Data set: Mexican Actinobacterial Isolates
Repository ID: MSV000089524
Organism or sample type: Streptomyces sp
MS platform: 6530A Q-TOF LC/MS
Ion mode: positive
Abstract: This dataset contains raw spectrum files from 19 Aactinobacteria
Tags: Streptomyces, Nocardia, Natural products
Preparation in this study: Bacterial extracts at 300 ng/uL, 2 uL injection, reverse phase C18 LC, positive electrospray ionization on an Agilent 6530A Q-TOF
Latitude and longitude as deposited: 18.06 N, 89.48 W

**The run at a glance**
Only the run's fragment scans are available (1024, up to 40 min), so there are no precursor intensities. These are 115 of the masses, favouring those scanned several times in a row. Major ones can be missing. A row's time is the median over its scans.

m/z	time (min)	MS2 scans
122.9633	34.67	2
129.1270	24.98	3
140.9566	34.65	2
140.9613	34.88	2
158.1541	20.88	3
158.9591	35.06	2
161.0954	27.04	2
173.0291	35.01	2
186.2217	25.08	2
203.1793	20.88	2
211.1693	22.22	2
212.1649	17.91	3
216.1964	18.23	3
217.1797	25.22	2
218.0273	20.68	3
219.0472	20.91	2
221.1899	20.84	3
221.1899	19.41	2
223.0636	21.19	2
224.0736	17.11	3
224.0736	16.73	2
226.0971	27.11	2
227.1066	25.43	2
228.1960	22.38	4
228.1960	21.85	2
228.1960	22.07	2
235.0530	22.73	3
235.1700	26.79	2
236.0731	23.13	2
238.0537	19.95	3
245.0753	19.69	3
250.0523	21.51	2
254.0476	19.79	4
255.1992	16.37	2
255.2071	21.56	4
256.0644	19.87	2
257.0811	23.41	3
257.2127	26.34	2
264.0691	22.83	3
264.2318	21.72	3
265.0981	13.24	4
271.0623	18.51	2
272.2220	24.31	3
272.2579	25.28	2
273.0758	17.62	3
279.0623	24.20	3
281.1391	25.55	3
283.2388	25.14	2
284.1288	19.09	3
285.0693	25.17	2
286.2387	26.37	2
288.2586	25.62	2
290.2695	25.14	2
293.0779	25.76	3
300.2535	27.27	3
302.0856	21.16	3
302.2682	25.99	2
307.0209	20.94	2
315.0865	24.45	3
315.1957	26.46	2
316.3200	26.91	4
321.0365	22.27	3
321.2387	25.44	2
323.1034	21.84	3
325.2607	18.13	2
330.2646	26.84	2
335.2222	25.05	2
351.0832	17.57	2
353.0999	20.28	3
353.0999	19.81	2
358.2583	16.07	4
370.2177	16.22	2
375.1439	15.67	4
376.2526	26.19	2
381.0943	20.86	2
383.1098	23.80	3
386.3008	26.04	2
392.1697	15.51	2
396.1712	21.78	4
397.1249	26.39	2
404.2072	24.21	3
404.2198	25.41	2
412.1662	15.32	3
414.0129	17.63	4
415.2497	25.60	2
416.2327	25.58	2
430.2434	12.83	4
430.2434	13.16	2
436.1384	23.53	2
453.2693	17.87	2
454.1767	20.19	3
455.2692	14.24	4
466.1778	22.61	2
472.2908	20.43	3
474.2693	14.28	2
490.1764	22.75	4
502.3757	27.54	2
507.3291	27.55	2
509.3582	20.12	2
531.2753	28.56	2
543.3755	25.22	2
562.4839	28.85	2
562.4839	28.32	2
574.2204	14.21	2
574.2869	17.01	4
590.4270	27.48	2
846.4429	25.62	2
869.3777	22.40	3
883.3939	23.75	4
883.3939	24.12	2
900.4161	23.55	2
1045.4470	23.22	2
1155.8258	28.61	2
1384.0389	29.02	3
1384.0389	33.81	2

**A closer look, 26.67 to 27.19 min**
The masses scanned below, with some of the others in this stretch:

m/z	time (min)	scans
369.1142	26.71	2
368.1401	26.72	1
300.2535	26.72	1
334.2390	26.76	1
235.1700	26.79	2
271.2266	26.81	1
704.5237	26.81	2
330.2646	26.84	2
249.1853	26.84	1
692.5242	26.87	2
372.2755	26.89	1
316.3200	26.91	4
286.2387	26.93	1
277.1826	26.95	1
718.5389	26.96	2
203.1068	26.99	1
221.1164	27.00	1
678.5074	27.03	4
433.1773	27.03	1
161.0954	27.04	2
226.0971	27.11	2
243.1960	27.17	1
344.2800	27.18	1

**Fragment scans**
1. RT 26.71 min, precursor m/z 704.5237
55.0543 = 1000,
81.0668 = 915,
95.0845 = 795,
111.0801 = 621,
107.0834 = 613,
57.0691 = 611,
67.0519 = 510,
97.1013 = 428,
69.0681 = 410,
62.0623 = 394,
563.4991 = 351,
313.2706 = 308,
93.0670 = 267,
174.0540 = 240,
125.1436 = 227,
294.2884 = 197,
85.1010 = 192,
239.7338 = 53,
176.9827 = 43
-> Fragments are those of a phosphatidylethanolamine. Mass fits PE 33:1, C38H74NO8P, as [M+H]+.
Fragment ions:
m/z 563.4991 C36H67O4+ loss of C2H8NO4P
m/z 313.2706 C19H37O3+
m/z 111.0801 C7H11O+
m/z 97.1013 C7H13+
m/z 95.0845 C7H11+
m/z 85.1010 C6H13+
m/z 69.0681 C5H9+
m/z 57.0691 C4H9+
m/z 55.0543 C4H7+

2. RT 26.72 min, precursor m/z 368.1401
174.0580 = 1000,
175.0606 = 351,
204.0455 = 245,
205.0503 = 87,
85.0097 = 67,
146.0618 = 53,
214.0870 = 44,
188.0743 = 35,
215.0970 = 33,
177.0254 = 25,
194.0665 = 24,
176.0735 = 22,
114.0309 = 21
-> Tentative formulas, best first: C14H26NO8S+ 0.14. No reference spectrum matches.

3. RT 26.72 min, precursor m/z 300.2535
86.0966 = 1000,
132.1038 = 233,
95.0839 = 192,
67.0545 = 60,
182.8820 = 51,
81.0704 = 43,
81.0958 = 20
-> Likely formula C17H33NO3 ([M+H]+, ion C17H34NO3+). Confidence 0.99. Class: Carboxylic acids and derivatives.
Fragment ions:
m/z 95.0839 C7H11+
m/z 86.0966 C5H12N+
m/z 81.0704 C6H9+
m/z 67.0545 C5H7+

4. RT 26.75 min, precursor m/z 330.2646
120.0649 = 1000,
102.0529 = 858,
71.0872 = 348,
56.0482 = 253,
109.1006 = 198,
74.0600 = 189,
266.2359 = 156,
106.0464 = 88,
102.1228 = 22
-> Likely formula C18H35NO4 ([M+H]+, ion C18H36NO4+). Confidence 0.97. Class: Carboxylic acids and derivatives.
Fragment ions:
m/z 120.0649 C4H10NO3+
m/z 109.1006 C8H13+
m/z 74.0600 C3H8NO+
m/z 71.0872 C5H11+
m/z 56.0482 C3H6N+
Ranked candidates for C18H35NO4 [M+H]+:
2-[2-hydroxyethyl(tetradecanoyl)amino]acetic acid, CCCCCCCCCCCCCC(=O)N(CCO)CC(=O)O 43%
Thr-C14:0, CCCCCCCCCCCCCC(=O)NC(C(=O)O)C(C)O 5%
not listed 52%

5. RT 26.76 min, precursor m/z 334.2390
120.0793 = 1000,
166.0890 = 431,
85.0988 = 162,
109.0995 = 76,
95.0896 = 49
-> Likely formula C20H31NO3 ([M+H]+, ion C20H32NO3+). Confidence 0.84. Class: Carboxylic acids and derivatives.
Fragment ions:
m/z 120.0793 C8H10N+
m/z 109.0995 C8H13+

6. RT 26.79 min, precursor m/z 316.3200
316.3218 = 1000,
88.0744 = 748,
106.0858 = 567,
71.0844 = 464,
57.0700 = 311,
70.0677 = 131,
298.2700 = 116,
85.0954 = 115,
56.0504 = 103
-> Composition C19H42NO2+; not identified further. Confidence 1.00.
Fragment ions:
m/z 316.3218 C19H42NO2+ (precursor)
m/z 71.0844 C5H11+
m/z 57.0700 C4H9+

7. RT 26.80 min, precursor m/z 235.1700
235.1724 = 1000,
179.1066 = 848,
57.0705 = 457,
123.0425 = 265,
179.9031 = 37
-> Mass differences fit C4H8 to 179.1066. Tentative formulas, best first: C15H23O2+ 0.64. If C15H23O2+: fragment formulas: 179.1066 C11H15O2+, 123.0425 C7H7O2+, 57.0705 C4H9+. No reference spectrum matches.

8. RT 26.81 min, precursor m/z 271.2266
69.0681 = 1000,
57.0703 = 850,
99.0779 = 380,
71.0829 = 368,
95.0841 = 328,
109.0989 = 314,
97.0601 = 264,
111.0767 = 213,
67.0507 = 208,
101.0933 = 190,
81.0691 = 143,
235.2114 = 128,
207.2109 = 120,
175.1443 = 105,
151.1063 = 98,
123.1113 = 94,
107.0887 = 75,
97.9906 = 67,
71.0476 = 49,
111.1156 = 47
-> Likely formula C16H30O3 ([M+H]+, ion C16H31O3+). Confidence 0.72.
Fragment ions:
m/z 207.2109 C15H27+ loss of CH2O2 + H2O
m/z 111.1156 C8H15+ loss of C8H16O3
m/z 95.0841 C7H11+ loss of C9H20O3
m/z 81.0691 C6H9+ loss of C10H22O3
m/z 71.0476 C4H7O+
m/z 69.0681 C5H9+
m/z 57.0703 C4H9+

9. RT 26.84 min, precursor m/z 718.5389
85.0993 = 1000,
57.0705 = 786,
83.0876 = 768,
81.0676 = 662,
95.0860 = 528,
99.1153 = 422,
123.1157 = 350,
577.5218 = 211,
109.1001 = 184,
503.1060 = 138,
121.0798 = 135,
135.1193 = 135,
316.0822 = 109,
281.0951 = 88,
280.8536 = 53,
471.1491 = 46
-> Composition C39H77NO8P+; not identified further. Confidence 0.99. Class: Glycerophospholipids.
Fragment ions:
m/z 577.5218 C37H69O4+ loss of C2H8NO4P
m/z 123.1157 C9H15+
m/z 109.1001 C8H13+
m/z 99.1153 C7H15+
m/z 95.0860 C7H11+
m/z 85.0993 C6H13+
m/z 57.0705 C4H9+

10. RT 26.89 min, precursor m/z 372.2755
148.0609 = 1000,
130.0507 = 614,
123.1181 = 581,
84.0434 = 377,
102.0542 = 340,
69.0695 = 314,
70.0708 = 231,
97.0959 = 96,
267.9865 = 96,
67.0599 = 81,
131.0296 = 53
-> Likely formula C20H37NO5 ([M+H]+, ion C20H38NO5+). Confidence 0.94. Class: Carboxylic acids and derivatives.
Fragment ions:
m/z 148.0609 C5H10NO4+
m/z 130.0507 C5H8NO3+
m/z 123.1181 C9H15+
m/z 102.0542 C4H8NO2+
m/z 84.0434 C4H6NO+
m/z 69.0695 C5H9+
Ranked candidates for C20H37NO5 [M+H]+:
2-(pentadecanoylamino)pentanedioic acid, CCCCCCCCCCCCCCC(=O)NC(CCC(=O)O)C(=O)O (in silico) 10%
not listed 90%

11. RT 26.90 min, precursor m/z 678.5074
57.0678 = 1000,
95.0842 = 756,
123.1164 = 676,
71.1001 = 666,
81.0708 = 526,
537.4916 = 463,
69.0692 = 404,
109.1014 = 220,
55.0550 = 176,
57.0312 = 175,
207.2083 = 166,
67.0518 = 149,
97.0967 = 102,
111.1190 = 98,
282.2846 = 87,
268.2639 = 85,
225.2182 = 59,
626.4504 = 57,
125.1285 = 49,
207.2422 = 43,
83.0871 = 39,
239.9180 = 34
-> [M+H]+ of PE 31:0, C36H72NO8P (rule-based lipid annotation).
Fragment ions:
m/z 626.4504 C35H65NO6P+
m/z 537.4916 C34H65O4+ loss of C2H8NO4P
m/z 268.2639 C17H34NO+
m/z 207.2083 C15H27+
m/z 123.1164 C9H15+
m/z 109.1014 C8H13+
m/z 95.0842 C7H11+
m/z 81.0708 C6H9+
m/z 69.0692 C5H9+
m/z 55.0550 C4H7+

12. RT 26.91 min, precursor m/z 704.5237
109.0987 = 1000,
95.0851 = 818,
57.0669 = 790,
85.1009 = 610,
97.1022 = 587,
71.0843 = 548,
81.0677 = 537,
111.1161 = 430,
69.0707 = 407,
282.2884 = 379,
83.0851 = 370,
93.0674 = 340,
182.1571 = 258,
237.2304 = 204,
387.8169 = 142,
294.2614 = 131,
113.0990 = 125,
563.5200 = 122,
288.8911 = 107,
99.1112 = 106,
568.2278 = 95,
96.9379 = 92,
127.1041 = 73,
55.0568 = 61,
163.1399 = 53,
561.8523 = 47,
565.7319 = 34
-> Ion formula probably C38H75NO8P+. Confidence 0.60. Class: Glycerophospholipids.
Fragment ions:
m/z 563.5200 C33H72O4P+ loss of C5H3NO4
m/z 111.1161 C8H15+
m/z 97.1022 C7H13+
m/z 95.0851 C7H11+
m/z 85.1009 C6H13+
m/z 83.0851 C6H11+
m/z 71.0843 C5H11+
m/z 69.0707 C5H9+
Ranked candidates for C38H74NO8P [M+H]+:
CCCCCCCCCCCCCCCC(=O)OCC(COP(=O)(O)OCCN)OC(=O)CCCCCCCC1CC1CCCCCC 6%
not listed 94%

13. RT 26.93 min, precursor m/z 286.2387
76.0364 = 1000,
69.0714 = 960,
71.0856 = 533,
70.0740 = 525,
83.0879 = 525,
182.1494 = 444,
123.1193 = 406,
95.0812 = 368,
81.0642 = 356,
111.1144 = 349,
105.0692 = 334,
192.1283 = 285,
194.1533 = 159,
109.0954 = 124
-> Composition C16H32NO3+; not identified further. Much of the strong signal is not assigned to this ion.

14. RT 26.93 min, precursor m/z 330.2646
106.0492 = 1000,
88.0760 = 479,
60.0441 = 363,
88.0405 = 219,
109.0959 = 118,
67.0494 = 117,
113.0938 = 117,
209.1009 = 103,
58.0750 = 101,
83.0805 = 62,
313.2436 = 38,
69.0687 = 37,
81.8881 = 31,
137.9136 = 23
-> Likely formula C18H35NO4 ([M+H]+, ion C18H36NO4+). Confidence 0.75. Class: Carboxylic acids and derivatives.
Fragment ions:
m/z 106.0492 C3H8NO3+
m/z 88.0760 C4H10NO+
m/z 88.0405 C3H6NO2+
m/z 60.0441 C2H6NO+

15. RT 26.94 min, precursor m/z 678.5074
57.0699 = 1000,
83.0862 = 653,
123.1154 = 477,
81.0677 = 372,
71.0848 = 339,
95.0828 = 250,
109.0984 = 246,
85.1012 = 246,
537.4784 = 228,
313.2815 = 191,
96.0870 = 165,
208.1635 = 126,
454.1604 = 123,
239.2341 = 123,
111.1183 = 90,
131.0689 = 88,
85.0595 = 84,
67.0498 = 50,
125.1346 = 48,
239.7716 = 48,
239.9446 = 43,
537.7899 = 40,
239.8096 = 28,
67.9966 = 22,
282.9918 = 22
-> Ion formula probably C36H73NO8P+. Confidence 0.84. Class: Glycerophospholipids.
Fragment ions:
m/z 239.2341 C16H31O+
m/z 131.0689 C6H11O3+
m/z 123.1154 C9H15+
m/z 111.1183 C8H15+
m/z 85.1012 C6H13+
m/z 83.0862 C6H11+
m/z 71.0848 C5H11+
m/z 57.0699 C4H9+

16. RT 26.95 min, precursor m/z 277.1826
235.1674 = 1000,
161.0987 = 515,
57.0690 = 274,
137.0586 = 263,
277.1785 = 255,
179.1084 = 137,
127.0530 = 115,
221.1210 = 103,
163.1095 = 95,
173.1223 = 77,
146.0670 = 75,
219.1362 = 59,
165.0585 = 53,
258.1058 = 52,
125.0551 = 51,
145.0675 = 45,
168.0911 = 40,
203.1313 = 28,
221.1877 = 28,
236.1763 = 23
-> Likely formula C17H24O3 ([M+H]+, ion C17H25O3+). Confidence 0.84.
Fragment ions:
m/z 277.1785 C17H25O3+ (precursor)
m/z 235.1674 C15H23O2+ loss of C2H2O
m/z 219.1362 C14H19O2+ loss of C3H6O
m/z 179.1084 C11H15O2+ loss of C6H10O
m/z 137.0586 C8H9O2+ loss of C9H16O
m/z 127.0530 C10H7+
m/z 57.0690 C4H9+
Ranked candidates for C17H24O3 [M+H]+:
(2,6-ditert-butyl-4-formylphenyl) acetate, CC(=O)Oc1c(C(C)(C)C)cc(C=O)cc1C(C)(C)C 6%
(2,4-ditert-butyl-6-formylphenyl) acetate, CC(=O)Oc1c(C=O)cc(C(C)(C)C)cc1C(C)(C)C 4%
(3,6-ditert-butyl-2-formylphenyl) acetate, CC(=O)Oc1c(C(C)(C)C)ccc(C(C)(C)C)c1C=O 4%
not listed 86%

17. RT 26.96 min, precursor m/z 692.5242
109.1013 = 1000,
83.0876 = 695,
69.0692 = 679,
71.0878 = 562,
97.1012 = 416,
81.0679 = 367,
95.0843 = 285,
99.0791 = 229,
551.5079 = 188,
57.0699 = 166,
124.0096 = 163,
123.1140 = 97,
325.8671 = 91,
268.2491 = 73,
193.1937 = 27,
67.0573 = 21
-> Composition C37H75NO8P+; not identified further. Confidence 1.00. Class: Glycerophospholipids.
Fragment ions:
m/z 551.5079 C35H67O4+ loss of C2H8NO4P
m/z 109.1013 C8H13+
m/z 99.0791 C6H11O+
m/z 97.1012 C7H13+
m/z 95.0843 C7H11+
m/z 81.0679 C6H9+
m/z 69.0692 C5H9+
m/z 57.0699 C4H9+

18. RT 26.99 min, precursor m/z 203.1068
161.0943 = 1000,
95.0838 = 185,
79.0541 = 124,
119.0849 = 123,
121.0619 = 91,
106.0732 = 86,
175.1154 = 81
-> Likely formula C13H14O2 ([M+H]+, ion C13H15O2+). Confidence 0.95.
Fragment ions:
m/z 161.0943 C11H13O+ loss of C2H2O
m/z 119.0849 C9H11+ loss of C4H4O2
m/z 95.0838 C7H11+ loss of C6H4O2
m/z 79.0541 C6H7+ loss of C7H8O2

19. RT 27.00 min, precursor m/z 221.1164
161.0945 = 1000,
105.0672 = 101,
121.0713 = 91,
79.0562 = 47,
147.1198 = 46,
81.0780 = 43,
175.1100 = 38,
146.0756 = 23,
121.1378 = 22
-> Composition C13H17O3+; not identified further. This scan alone may not settle the call. Confidence 0.98.
Fragment ions:
m/z 161.0945 C11H13O+ loss of C2H4O2

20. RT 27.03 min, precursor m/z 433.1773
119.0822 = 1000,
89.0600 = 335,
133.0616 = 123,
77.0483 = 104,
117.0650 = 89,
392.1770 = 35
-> Small ions: 89.0600 C4H9O2+. Possible markers: 89.0600 (polyethylene glycol unit). Tentative formulas, best first: C25H25N2O5+ 0.12. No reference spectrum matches.

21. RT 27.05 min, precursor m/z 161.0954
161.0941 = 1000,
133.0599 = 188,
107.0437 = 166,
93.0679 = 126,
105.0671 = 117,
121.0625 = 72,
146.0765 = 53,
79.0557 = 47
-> Composition C11H13O+; not identified further. This scan alone may not settle the call.

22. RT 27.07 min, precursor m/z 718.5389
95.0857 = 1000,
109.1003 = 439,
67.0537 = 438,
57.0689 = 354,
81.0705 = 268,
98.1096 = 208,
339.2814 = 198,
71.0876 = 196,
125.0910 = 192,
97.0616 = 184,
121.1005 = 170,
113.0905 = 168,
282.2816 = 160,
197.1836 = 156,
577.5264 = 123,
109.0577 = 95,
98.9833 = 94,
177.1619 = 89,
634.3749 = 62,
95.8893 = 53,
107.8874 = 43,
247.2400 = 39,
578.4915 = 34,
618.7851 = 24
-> Likely formula C39H73O8P ([M+NH4]+, ion C39H77NO8P+). Confidence 0.86. Class: Glycerophospholipids.
Fragment ions:
m/z 577.5264 C34H74O4P+ loss of C5H3NO4
m/z 282.2816 C18H36NO+
m/z 177.1619 C13H21+
m/z 121.1005 C9H13+
m/z 109.1003 C8H13+
m/z 98.9833 H4O4P+
m/z 95.0857 C7H11+
m/z 81.0705 C6H9+
m/z 67.0537 C5H7+
m/z 57.0689 C4H9+

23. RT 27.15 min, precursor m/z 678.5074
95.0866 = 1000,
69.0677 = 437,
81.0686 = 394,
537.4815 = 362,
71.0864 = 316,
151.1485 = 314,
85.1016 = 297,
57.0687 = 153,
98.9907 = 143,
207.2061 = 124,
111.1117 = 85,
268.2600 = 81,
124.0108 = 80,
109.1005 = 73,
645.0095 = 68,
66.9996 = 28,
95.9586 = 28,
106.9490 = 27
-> Fragments are those of a phosphatidylethanolamine. Mass fits PE 31:0, C36H72NO8P, as [M+H]+.
Fragment ions:
m/z 268.2600 C17H34NO+
m/z 151.1485 C11H19+
m/z 109.1005 C8H13+
m/z 95.0866 C7H11+
m/z 85.1016 C6H13+
m/z 81.0686 C6H9+
m/z 71.0864 C5H11+
m/z 57.0687 C4H9+

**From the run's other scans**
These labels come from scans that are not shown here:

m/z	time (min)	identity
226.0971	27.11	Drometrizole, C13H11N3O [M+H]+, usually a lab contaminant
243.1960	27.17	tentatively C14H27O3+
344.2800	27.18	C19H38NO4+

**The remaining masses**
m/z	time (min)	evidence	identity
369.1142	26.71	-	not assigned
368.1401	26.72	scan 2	not assigned
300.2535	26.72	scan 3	probably C17H33NO3 [M+H]+
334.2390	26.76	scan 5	probably C20H31NO3 [M+H]+
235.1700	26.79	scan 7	not assigned
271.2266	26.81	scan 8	probably C16H30O3 [M+H]+
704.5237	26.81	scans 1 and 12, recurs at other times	PE 33:1, C38H74NO8P [M+H]+ (perhaps background, or a peak's tail)
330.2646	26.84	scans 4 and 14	probably C18H35NO4 [M+H]+
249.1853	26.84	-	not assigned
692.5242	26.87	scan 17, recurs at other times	C37H75NO8P+ (perhaps background, or a peak's tail)
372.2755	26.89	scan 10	probably C20H37NO5 [M+H]+
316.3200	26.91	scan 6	C19H42NO2+
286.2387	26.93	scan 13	probably C16H32NO3+ (the spectrum may be mixed)
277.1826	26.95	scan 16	probably C17H24O3 [M+H]+
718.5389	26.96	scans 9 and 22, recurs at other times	probably C39H73O8P [M+NH4]+ (perhaps background, or a peak's tail)
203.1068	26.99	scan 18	probably C13H14O2 [M+H]+
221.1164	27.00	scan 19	probably C13H17O3+
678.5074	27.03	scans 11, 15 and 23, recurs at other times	PE 31:0, C36H72NO8P [M+H]+ (perhaps background, or a peak's tail)
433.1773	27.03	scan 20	not assigned
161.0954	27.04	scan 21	probably C11H13O+